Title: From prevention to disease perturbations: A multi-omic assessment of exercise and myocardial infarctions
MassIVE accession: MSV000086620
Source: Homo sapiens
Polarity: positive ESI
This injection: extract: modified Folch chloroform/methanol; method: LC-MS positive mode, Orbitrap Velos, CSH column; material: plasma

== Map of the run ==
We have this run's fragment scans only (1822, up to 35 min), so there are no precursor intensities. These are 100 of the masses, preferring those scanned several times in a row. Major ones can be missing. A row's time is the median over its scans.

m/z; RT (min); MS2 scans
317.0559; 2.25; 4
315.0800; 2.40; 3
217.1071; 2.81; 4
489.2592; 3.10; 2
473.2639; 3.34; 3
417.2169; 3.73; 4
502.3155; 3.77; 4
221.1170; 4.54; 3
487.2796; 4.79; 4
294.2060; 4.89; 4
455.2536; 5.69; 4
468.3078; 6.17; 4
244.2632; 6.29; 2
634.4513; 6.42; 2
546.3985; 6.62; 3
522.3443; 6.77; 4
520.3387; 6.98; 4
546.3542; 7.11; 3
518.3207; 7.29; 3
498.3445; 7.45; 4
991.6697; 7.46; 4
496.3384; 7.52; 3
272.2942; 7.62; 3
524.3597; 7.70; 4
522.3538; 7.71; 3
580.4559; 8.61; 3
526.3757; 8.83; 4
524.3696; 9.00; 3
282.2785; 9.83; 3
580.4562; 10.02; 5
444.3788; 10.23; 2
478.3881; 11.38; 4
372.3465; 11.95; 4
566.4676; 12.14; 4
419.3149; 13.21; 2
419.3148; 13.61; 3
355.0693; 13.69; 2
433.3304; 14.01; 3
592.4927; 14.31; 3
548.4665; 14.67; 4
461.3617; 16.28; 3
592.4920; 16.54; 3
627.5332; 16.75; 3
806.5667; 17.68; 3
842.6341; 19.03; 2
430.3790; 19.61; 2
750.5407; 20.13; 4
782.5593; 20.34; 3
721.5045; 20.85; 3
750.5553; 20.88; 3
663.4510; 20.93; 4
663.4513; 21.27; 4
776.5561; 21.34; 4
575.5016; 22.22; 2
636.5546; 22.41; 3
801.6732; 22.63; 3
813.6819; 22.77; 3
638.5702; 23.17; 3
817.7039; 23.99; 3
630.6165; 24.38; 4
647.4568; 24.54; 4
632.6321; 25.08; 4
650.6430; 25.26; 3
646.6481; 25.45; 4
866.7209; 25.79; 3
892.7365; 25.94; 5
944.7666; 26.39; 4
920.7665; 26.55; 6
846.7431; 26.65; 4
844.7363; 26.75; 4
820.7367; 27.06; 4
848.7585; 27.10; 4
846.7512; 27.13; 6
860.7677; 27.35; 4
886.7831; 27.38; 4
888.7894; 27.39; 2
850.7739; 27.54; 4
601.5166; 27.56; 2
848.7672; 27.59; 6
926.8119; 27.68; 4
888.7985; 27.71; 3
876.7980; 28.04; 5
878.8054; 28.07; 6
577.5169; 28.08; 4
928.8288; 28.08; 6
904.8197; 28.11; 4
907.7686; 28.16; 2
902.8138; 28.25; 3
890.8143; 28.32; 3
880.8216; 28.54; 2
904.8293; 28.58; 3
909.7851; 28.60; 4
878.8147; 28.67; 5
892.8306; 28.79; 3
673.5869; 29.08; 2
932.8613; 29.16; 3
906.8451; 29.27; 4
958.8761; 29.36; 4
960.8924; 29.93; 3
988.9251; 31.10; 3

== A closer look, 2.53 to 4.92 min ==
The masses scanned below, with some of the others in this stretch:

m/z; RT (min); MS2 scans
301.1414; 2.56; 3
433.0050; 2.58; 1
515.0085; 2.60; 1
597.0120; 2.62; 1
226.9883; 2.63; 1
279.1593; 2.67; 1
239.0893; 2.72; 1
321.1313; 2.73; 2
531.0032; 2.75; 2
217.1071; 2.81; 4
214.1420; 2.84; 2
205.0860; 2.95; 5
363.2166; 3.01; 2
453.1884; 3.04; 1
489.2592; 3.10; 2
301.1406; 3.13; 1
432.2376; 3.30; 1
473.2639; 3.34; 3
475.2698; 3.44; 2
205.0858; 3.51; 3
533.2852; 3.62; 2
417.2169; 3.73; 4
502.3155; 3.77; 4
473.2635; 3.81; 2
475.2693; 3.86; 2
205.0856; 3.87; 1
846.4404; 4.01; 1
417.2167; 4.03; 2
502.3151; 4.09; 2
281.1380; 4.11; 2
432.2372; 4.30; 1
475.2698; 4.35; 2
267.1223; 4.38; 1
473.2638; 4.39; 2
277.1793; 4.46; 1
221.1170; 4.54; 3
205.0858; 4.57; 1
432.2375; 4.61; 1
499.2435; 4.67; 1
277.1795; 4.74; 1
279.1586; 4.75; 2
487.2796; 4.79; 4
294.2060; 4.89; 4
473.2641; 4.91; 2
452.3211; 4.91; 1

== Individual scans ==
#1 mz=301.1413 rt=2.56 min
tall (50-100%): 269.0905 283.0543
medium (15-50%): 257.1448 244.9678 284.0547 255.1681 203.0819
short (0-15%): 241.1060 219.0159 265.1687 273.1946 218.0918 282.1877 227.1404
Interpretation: Tentative composition C16H22NaO4+. Another ion of the same compound would help confirm this.

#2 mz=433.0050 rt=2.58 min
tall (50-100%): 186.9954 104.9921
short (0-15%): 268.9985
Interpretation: Reads as salt cluster ion (C10H15O10Na6+). (p = 0.87)

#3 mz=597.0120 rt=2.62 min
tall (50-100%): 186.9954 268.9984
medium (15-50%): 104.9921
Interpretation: Reads as salt cluster ion (C14H21O14Na8+). (p = 0.94)

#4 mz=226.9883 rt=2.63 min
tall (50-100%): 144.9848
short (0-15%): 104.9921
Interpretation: Reads as salt cluster ion (C4H7O5Na4+). (p = 0.97)

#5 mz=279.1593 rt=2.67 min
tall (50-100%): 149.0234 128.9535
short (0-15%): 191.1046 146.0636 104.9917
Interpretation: Tentative composition C16H23O4+. This scan alone may not settle the call. (p = 0.87).
Assigned peaks: 149.0234 C8H5O3+ (C8H18O lost)
Chance of each structure for C16H22O4 [M+H]+: Dibutyl phthalate, CCCCOC(=O)c1ccccc1C(=O)OCCCC: 22%; Octyl hydrogen phthalate, CCCCCCCCOC(=O)c1ccccc1C(=O)O: 4%; Diisobutyl phthalate, CC(C)COC(=O)c1ccccc1C(=O)OCC(C)C: 3%; something else: 71%

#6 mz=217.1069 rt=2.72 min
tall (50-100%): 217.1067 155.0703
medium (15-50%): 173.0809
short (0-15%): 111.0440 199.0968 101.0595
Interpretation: Tentative composition C10H17O5+. This spectrum alone may not be enough to confirm it. (p = 0.64).
Assigned peaks: 101.0595 C5H9O2+ (C5H8O3 lost); 111.0440 C6H7O2+ (C4H10O3 lost); 155.0703 C8H11O3+ (C2H6O2 lost); 173.0809 C8H13O4+ (C2H4O lost); 199.0968 C10H15O4+ (H2O lost); 217.1067 precursor
Chance of each structure: Lactone G (AA-DEG), O=C1CCCCC(=O)OCCOCCO1 as [M+H]+: 23%; bis(2-hydroxyethyl) hexanedioate, O=C(CCCCC(=O)OCCO)OCCO as [M+H-H2O]+: 9%; something else: 68%

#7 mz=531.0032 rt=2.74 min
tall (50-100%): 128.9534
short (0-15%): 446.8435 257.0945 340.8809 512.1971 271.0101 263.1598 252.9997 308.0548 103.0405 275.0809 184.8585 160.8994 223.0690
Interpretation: Reads as inorganic or metal-containing ion. This scan alone may not settle the call. (p = 0.78)

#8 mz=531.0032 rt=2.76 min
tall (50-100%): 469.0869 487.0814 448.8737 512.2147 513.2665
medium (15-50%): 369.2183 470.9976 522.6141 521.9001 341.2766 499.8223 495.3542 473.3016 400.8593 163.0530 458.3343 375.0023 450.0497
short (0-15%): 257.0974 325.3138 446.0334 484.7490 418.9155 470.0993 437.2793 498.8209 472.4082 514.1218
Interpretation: Reads as inorganic or metal-containing ion. This scan alone may not settle the call. (p = 0.78)

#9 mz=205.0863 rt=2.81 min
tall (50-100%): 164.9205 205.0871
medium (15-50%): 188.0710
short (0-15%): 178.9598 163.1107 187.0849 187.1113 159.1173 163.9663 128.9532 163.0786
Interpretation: Tentative composition C12H13O3+. This scan alone may not settle the call.

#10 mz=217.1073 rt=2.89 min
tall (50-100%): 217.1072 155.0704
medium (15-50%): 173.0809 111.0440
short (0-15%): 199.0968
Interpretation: Precursor loses H2O to 199.0968. Ranked ion formulas (unconfirmed): C10H17O5+ 0.84. The first would be C10H16O5 as [M+H]+. If C10H17O5+: assigned product ions: 199.0968 C10H15O4+, 173.0809 C8H13O4+, 155.0704 C8H11O3+, 111.0440 C6H7O2+. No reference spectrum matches.

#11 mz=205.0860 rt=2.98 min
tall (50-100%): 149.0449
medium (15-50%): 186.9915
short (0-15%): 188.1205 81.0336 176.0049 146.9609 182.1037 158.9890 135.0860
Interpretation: Tentative composition C12H13O3+. This scan alone may not settle the call. Much of the strong signal is not assigned to this ion.

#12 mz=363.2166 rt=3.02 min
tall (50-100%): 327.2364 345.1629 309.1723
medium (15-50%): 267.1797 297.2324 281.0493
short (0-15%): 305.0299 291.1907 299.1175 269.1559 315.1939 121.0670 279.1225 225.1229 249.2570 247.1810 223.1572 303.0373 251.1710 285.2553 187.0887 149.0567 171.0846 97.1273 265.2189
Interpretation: The ion is C21H31O5+. This scan alone may not settle the call. Much of the strong signal is not assigned to this ion.

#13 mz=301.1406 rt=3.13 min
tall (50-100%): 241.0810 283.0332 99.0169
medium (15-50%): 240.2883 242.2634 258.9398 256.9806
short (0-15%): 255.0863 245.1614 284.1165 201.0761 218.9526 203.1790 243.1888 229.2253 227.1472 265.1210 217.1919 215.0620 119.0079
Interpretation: The ion is C16H22NaO4+. Another ion of the same compound would help confirm this.

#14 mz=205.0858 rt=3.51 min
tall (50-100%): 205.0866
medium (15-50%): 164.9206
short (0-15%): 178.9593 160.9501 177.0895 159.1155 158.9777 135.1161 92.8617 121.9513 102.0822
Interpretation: Tentative composition C12H13O3+. This scan alone may not settle the call.

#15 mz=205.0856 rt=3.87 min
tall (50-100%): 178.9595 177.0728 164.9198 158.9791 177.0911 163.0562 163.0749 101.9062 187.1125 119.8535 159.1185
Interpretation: The ion is C12H13O3+. This scan alone may not settle the call.

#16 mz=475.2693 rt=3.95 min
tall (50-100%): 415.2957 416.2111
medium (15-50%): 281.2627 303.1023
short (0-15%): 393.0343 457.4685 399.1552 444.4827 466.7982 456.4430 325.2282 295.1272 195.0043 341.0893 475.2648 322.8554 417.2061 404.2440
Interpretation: Tentative composition C28H35N4O3+. This scan alone may not settle the call. Much of the strong signal is not assigned to this ion.

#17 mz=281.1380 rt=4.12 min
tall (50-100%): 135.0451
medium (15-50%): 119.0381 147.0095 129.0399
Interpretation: The ion is C15H21O5+. This scan alone may not settle the call.

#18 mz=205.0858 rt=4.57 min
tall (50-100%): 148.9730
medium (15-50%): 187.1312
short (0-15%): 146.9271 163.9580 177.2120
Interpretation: Tentative composition C12H13O3+. This scan alone may not settle the call. Much of the strong signal is not assigned to this ion.

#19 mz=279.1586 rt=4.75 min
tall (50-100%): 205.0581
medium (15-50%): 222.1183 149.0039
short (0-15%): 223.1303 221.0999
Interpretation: Tentative composition C16H23O4+. This scan alone may not settle the call. Much of the strong signal is not assigned to this ion.

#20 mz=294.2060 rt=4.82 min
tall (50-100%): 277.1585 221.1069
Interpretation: Tentative composition C17H28NO3+. Much of the strong signal is not assigned to this ion.

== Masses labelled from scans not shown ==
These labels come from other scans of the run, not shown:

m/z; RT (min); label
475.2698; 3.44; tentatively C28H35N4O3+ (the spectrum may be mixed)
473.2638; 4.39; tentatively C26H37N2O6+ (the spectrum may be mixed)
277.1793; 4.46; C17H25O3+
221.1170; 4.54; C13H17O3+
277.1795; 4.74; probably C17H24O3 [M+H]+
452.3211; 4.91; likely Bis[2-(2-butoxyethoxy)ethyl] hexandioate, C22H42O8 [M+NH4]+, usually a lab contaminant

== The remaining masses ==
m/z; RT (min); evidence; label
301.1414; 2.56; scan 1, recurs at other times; tentatively C16H22NaO4+ (perhaps background, or a peak's tail)
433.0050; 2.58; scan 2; probably a salt cluster ion
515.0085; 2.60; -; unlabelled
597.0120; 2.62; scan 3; probably a salt cluster ion
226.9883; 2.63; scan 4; probably a salt cluster ion
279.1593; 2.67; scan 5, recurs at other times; tentatively C16H23O4+ (perhaps background, or a peak's tail)
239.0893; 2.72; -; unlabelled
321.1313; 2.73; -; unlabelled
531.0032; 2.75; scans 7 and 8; probably an inorganic or metal-containing ion
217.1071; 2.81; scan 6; tentatively C10H17O5+
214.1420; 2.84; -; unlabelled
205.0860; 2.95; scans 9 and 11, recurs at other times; tentatively C12H13O3+ (perhaps background, or a peak's tail)
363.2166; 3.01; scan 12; probably C21H31O5+ (the spectrum may be mixed)
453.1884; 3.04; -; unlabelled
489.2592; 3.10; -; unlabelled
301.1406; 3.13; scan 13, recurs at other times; probably C16H22NaO4+ (perhaps background, or a peak's tail)
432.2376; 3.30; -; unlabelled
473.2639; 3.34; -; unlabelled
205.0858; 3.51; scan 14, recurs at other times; tentatively C12H13O3+ (perhaps background, or a peak's tail)
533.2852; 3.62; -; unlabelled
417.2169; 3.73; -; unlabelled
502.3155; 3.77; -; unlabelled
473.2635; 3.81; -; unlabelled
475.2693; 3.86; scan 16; tentatively C28H35N4O3+ (the spectrum may be mixed)
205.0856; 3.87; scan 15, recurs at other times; probably C12H13O3+ (perhaps background, or a peak's tail)
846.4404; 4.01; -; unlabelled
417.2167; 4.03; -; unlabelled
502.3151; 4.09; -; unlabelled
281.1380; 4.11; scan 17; probably C15H21O5+
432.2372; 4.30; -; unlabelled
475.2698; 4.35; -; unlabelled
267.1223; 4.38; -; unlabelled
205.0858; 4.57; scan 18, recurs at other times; tentatively C12H13O3+ (the spectrum may be mixed) (perhaps background, or a peak's tail)
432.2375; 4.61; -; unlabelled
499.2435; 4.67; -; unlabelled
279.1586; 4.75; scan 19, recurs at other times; tentatively C16H23O4+ (the spectrum may be mixed) (perhaps background, or a peak's tail)
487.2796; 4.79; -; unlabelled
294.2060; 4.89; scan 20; tentatively C17H28NO3+ (the spectrum may be mixed)
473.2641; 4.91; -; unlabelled